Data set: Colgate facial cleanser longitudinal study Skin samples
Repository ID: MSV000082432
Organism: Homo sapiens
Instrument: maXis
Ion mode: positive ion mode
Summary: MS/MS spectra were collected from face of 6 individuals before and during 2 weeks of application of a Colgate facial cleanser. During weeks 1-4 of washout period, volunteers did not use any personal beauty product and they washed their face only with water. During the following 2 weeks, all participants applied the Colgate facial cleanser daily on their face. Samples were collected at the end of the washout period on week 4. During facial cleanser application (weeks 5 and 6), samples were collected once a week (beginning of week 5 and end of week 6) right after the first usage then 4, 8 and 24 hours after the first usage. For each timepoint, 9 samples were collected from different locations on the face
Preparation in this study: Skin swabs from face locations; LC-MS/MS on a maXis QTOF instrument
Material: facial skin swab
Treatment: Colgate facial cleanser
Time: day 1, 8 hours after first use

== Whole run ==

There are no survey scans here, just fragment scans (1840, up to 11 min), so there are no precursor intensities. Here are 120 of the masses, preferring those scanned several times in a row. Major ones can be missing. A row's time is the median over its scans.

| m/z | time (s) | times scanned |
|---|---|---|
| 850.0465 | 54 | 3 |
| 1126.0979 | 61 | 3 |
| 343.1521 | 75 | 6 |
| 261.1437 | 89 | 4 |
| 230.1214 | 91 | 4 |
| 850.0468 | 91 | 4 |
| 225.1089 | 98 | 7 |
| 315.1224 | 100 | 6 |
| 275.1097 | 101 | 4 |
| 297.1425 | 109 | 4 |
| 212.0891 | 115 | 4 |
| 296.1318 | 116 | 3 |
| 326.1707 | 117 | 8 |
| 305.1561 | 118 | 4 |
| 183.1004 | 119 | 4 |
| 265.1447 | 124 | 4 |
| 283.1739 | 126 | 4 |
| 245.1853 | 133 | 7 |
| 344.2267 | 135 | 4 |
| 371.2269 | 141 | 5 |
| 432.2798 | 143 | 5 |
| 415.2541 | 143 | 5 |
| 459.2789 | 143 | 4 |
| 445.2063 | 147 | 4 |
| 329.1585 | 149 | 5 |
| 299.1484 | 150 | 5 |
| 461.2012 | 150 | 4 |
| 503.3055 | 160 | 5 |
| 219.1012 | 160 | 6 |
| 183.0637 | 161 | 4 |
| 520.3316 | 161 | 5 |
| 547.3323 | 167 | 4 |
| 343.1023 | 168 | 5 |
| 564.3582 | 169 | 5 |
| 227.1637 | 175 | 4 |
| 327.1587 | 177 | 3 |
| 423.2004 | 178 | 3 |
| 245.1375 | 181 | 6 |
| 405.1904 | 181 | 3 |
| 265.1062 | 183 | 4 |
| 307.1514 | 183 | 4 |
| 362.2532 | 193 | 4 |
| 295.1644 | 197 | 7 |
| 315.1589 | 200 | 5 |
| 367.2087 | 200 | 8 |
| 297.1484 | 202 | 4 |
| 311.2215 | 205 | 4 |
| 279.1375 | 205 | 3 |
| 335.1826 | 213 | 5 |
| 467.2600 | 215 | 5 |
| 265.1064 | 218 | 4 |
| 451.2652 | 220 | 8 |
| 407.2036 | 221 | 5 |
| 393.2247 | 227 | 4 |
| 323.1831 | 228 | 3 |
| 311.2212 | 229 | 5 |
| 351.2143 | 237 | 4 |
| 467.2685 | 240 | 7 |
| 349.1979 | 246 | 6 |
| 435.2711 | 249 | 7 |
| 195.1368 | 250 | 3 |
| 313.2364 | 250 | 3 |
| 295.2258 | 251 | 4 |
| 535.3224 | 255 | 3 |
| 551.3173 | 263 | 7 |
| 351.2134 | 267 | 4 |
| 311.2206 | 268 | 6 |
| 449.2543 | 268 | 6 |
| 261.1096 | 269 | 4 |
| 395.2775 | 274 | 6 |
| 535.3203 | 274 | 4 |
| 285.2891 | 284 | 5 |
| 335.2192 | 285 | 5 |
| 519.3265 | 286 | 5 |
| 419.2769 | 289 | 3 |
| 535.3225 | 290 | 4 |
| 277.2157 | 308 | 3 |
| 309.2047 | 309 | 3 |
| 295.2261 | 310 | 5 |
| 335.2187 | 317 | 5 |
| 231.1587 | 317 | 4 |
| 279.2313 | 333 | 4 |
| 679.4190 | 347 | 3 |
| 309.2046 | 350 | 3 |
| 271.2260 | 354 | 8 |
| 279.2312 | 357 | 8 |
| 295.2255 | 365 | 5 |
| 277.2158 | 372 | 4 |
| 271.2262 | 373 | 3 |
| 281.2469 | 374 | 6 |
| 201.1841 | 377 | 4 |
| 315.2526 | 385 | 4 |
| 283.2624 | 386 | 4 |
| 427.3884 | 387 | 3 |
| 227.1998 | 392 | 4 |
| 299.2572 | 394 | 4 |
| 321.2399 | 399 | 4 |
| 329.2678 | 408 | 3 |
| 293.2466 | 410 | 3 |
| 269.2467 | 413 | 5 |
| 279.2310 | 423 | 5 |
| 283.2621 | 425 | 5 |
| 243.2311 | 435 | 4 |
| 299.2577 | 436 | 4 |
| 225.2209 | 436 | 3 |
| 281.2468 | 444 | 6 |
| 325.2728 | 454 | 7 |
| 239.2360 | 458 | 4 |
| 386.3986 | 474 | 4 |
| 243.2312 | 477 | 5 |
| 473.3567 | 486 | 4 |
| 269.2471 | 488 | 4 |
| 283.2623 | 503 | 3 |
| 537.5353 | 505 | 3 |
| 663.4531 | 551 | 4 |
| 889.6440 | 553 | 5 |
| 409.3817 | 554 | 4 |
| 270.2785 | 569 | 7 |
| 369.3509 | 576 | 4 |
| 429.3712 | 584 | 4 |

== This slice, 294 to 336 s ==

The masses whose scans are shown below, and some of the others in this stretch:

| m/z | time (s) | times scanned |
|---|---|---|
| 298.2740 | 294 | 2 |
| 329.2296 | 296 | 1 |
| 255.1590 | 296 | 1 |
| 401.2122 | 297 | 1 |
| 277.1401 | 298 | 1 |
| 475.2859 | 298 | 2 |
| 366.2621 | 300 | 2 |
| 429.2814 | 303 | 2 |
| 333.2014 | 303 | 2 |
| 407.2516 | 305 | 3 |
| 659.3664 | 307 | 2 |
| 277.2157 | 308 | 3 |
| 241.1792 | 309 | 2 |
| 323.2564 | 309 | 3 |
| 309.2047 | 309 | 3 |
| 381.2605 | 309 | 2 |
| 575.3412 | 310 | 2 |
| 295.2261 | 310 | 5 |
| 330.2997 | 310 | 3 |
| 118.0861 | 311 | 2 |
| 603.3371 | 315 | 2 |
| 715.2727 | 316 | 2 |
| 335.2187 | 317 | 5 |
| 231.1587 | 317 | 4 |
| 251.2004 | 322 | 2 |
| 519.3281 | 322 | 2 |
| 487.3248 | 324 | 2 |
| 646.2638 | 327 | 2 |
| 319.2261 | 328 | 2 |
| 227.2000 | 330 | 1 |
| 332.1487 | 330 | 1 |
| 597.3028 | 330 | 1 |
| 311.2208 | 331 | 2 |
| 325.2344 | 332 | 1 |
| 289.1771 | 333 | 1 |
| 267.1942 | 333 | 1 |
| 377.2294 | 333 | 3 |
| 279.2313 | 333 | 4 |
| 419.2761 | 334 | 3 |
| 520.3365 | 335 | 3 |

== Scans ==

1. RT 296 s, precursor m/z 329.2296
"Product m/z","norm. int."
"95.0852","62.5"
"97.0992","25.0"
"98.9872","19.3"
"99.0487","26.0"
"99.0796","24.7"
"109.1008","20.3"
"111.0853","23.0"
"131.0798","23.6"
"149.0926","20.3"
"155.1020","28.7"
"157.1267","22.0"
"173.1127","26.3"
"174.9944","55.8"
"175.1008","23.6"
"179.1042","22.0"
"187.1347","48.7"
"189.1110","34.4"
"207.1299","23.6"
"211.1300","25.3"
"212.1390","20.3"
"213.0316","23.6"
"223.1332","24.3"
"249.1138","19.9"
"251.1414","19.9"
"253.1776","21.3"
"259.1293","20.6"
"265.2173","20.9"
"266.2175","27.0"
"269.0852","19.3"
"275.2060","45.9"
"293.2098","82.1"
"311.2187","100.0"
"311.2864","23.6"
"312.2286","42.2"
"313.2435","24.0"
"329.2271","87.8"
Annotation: Losses from the precursor: H2O to 311.2187, 2 H2O to 293.2098. Candidate ion formulas, none certain: C18H33O5+ 0.60. If right, neutral C18H32O5, [M+H]+. Assuming C18H33O5+: assigned ions: 311.2187 C18H31O4+, 293.2098 C18H29O3+, 265.2173 C17H29O2+, 253.1776 C15H25O3+, 189.1110 C9H17O4+, 109.1008 C8H13+, 99.0796 C6H11O+, 95.0852 C7H11+. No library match.

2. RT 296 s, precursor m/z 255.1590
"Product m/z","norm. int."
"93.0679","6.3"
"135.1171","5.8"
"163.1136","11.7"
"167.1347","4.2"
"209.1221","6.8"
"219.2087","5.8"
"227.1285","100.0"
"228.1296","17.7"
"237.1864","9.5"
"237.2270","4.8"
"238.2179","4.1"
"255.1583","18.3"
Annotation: Best ion formula, uncertain: C14H23O4+. A better scan would help confirm this.
Structure candidates for C14H22O4 [M+H]+, most likely first: ethyl 2-hydroxy-4-oxo-6-pentylcyclohex-2-ene-1-carboxylate, CCCCCC1CC(=O)C=C(O)C1C(=O)OCC: 4% | CCOC(=O)CC1(C)CCC2C1C(=O)OC2(C)C: 3% | CCCC12CCC(O1)C(C)(C(=O)OCC)C(=O)C2: 3% | something else: 90%
Peak formulas, by exact mass: m/z 135.1171 C10H15+ | m/z 227.1285 C12H19O4+ (loss of C2H4) | m/z 255.1583 precursor

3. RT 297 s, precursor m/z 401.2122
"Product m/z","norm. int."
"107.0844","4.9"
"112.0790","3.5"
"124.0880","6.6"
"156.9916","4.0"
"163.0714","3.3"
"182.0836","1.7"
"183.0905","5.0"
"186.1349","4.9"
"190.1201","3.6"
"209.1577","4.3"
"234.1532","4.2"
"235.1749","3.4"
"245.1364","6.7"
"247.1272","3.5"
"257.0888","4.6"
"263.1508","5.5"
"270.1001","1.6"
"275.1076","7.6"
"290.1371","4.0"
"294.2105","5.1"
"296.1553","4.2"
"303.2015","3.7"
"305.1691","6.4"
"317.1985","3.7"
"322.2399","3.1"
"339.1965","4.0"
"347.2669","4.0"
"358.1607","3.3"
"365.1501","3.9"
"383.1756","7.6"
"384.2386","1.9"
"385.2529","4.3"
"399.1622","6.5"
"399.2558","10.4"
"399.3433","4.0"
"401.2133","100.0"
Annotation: Best ion formula, uncertain: C18H34NaO8+. A better scan would help confirm this.

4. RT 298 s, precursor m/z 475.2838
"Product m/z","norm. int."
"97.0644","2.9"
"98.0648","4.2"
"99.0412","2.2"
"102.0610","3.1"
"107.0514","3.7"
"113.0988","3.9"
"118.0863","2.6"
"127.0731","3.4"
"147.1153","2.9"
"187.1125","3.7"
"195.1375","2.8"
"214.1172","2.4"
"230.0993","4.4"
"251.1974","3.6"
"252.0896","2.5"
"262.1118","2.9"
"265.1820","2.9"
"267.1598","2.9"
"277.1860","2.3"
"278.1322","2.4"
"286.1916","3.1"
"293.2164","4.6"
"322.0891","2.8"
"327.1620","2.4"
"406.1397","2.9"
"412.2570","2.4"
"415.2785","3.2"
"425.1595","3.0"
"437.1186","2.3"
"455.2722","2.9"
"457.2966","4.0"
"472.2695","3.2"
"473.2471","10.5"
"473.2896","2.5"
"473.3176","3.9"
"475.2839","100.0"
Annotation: Best ion formula, uncertain: C22H44NaO9+. Another ion of the same compound would help confirm this.

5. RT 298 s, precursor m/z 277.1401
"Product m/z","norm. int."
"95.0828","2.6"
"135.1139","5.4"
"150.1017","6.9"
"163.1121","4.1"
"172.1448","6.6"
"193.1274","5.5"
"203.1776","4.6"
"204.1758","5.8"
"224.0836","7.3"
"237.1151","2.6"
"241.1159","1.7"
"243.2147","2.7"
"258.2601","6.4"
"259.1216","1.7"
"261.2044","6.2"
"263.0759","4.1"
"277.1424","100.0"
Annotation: Best ion formula, uncertain: C14H22NaO4+. A better scan would help confirm this.

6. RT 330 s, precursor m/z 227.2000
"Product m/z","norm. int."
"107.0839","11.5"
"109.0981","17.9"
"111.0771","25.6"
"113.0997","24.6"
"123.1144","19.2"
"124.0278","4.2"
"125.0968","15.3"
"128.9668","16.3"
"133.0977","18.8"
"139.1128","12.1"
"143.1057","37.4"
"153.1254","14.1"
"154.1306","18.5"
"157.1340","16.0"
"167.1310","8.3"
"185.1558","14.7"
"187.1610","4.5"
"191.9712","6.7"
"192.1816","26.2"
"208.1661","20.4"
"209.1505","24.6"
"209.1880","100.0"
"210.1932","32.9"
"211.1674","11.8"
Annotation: [M+H]+ of C14H26O2, probably 2,4,7,9-Tetramethyl-5-decyne-4,7-diol, CC(C)CC(C)(O)C#CC(C)(O)CC(C)C. Some main peaks are unassigned, so the spectrum may be mixed.

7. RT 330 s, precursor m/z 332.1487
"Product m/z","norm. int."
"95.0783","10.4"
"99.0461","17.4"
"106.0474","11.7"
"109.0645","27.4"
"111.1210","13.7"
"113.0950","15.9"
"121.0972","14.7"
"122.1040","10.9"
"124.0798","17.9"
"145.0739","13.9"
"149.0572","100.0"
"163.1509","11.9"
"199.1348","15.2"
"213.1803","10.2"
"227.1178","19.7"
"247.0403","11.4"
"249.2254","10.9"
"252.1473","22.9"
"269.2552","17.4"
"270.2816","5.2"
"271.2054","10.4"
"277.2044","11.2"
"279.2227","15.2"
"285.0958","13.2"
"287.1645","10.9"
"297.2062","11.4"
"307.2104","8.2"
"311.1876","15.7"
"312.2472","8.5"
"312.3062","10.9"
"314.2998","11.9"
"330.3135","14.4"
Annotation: Best ion formula, uncertain: C18H22NO5+. Some main peaks are unassigned, so the spectrum may be mixed.

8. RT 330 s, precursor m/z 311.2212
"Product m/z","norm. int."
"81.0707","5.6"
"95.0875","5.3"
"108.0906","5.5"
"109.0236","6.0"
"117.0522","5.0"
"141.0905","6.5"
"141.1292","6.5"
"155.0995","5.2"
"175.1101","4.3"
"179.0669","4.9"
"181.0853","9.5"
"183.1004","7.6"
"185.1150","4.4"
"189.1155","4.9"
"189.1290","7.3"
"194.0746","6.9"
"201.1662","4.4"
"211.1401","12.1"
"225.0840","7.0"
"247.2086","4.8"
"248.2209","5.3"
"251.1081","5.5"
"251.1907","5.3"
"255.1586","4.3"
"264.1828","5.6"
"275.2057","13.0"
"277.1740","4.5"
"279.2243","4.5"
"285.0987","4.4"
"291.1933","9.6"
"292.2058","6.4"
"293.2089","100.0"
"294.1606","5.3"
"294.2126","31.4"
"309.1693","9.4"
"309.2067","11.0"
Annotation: Ion C18H31O4+, likely [M+H]+ of C18H30O4; structure open.
Peak formulas, by exact mass: m/z 81.0707 C6H9+ | m/z 141.0905 C8H13O2+ | m/z 181.0853 C10H13O3+ | m/z 183.1004 C10H15O3+ | m/z 255.1586 C14H23O4+ (loss of C4H8) | m/z 293.2089 C18H29O3+ (loss of H2O)

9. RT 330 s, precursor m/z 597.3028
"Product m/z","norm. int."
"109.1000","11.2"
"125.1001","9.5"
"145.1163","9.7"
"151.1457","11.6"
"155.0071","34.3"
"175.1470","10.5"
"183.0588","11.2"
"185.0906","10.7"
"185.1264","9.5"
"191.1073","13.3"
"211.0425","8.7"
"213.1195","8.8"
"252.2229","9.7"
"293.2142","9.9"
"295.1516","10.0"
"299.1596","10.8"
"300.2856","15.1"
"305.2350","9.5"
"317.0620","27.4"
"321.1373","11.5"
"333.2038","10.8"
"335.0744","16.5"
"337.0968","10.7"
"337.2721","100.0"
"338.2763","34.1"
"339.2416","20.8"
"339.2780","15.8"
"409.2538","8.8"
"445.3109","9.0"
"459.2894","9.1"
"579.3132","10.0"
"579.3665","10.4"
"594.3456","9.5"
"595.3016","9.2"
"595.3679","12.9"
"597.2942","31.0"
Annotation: Tentatively the lipid LPI 18:2 (C27H49O12P, [M+H]+). A better scan would help confirm this.
Peak formulas, by exact mass: m/z 109.1000 C8H13+ | m/z 175.1470 C13H19+ | m/z 191.1073 C12H15O2+ | m/z 295.1516 C16H23O5+ | m/z 299.1596 C12H28O6P+ | m/z 317.0620 C9H18O10P+ | m/z 335.0744 C9H20O11P+ | m/z 337.2721 C21H37O3+ | m/z 459.2894 C24H44O6P+

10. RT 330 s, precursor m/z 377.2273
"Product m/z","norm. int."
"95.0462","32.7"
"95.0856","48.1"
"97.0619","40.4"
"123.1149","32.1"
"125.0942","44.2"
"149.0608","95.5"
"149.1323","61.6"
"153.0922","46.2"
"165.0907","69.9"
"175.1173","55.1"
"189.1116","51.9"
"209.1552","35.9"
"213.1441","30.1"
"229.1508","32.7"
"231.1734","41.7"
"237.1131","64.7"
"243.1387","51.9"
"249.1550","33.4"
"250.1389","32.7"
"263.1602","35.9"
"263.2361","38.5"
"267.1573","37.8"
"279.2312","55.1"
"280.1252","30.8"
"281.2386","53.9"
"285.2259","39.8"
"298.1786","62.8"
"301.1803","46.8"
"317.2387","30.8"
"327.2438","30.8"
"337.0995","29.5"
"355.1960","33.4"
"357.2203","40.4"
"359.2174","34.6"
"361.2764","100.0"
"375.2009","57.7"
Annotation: Losses from the precursor: H2O to 359.2174, HF to 357.2203. Low-mass fragments fit 149.1323 C11H17+, 95.0856 C7H11+. Formula: undetermined. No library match.

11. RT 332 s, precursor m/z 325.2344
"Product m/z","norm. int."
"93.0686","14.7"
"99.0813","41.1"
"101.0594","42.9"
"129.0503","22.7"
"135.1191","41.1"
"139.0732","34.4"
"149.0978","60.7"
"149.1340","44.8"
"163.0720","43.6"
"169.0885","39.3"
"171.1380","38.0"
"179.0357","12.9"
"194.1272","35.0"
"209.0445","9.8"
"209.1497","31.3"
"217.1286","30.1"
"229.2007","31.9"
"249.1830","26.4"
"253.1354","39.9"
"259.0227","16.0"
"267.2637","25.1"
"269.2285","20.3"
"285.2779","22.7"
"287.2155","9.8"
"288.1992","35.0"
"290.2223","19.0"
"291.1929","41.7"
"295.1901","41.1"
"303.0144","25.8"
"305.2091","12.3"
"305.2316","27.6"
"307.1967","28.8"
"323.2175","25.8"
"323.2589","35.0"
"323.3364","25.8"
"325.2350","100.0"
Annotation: Best ion formula, uncertain: C19H33O4+. A better scan would help confirm this. Some main peaks are unassigned, so the spectrum may be mixed.

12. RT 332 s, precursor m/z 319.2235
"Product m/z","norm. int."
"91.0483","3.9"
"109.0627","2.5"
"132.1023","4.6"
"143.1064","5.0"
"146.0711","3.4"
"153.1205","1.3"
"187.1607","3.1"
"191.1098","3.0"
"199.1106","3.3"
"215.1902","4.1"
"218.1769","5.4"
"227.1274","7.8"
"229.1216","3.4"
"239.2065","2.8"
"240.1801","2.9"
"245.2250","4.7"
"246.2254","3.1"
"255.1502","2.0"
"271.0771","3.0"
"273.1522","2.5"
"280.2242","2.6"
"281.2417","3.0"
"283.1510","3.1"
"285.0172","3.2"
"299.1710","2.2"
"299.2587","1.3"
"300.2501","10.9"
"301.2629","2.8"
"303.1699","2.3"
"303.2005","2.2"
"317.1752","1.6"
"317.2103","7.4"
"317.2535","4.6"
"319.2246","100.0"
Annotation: Best ion formula, uncertain: C20H31O3+. A better scan would help confirm this.

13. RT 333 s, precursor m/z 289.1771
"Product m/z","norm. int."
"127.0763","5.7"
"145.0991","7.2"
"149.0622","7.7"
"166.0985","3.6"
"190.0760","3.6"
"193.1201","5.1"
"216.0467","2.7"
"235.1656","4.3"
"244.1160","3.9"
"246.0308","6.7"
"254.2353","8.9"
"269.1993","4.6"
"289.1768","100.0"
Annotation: The ion is C16H26NaO3+. Another ion of the same compound would help confirm this.

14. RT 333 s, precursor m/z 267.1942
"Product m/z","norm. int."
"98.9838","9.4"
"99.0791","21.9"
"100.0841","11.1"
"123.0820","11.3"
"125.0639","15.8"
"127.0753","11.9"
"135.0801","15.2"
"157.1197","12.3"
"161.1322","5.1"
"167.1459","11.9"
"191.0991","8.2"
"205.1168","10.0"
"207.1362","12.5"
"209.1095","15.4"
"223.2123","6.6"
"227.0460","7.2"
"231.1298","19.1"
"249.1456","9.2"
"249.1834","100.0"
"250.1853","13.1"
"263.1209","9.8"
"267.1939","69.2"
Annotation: Best ion formula, uncertain: C16H27O3+.
Peak formulas, by exact mass: m/z 99.0791 C6H11O+ | m/z 127.0753 C7H11O2+ | m/z 135.0801 C9H11O+ | m/z 161.1322 C12H17+ | m/z 207.1362 C13H19O2+ (loss of C3H8O) | m/z 249.1834 C16H25O2+ (loss of H2O) | m/z 267.1939 precursor

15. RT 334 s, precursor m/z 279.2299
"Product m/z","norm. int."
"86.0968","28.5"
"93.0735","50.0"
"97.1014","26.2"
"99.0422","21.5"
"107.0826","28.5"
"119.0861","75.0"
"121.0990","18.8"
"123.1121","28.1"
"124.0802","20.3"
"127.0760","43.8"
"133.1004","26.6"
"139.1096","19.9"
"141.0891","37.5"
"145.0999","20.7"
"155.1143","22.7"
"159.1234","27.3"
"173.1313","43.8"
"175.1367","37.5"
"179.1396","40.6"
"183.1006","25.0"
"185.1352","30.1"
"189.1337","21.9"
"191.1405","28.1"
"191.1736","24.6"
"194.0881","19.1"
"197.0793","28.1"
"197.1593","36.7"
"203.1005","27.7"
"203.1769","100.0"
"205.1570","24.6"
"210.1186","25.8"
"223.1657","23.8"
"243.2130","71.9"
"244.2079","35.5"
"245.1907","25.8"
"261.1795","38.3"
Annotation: Low-mass fragments fit 97.1014 C7H13+, 86.0968 C5H12N+. Formula: undetermined. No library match.

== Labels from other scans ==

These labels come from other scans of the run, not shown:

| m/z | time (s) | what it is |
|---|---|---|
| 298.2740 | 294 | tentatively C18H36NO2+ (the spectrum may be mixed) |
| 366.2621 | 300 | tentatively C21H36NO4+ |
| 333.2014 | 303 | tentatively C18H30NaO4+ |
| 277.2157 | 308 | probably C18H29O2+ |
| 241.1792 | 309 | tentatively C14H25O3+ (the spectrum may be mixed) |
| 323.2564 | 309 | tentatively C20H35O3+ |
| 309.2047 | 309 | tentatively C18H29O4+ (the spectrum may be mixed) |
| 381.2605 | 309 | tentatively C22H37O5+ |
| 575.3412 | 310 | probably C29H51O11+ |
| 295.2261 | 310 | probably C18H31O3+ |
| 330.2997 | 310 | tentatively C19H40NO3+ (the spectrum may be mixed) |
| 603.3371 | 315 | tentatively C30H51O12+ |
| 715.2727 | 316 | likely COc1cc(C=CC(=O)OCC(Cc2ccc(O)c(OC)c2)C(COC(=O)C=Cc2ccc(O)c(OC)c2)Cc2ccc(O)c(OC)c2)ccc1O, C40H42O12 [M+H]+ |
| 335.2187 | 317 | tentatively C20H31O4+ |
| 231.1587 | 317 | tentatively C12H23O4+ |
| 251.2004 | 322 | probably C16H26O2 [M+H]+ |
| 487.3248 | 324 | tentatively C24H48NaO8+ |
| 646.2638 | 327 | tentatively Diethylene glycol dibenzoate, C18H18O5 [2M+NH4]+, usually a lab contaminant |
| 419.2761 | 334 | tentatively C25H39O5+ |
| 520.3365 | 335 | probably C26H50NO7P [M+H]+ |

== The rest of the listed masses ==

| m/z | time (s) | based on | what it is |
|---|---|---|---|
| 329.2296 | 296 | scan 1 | not assigned |
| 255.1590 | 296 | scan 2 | tentatively C14H23O4+ |
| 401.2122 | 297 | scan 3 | tentatively C18H34NaO8+ |
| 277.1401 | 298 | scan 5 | tentatively C14H22NaO4+ |
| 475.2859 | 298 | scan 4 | tentatively C22H44NaO9+ |
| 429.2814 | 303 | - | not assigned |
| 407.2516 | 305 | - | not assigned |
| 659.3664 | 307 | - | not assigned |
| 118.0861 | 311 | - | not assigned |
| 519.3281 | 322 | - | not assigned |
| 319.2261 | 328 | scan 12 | tentatively C20H31O3+ |
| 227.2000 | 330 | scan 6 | likely 2,4,7,9-Tetramethyl-5-decyne-4,7-diol, C14H26O2 [M+H]+ (the spectrum may be mixed), usually a lab contaminant |
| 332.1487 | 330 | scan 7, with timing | probably [M+NH4]+ of the molecule that gives 646.2638 (tentatively Diethylene glycol dibenzoate), usually a lab contaminant |
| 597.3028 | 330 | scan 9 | tentatively LPI 18:2, C27H49O12P [M+H]+ |
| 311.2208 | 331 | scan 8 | probably C18H30O4 [M+H]+ |
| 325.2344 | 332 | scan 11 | tentatively C19H33O4+ (the spectrum may be mixed) |
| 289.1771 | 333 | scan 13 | probably C16H26NaO3+ |
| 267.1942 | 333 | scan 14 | tentatively C16H27O3+ |
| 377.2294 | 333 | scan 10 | not assigned |
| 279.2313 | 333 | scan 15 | not assigned |

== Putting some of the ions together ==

- At 327 s, 2 masses probably come from one molecule, tentatively Diethylene glycol dibenzoate (C18H18O5), usually a lab contaminant: 646.2638 [2M+NH4]+ and 332.1487 [M+NH4]+.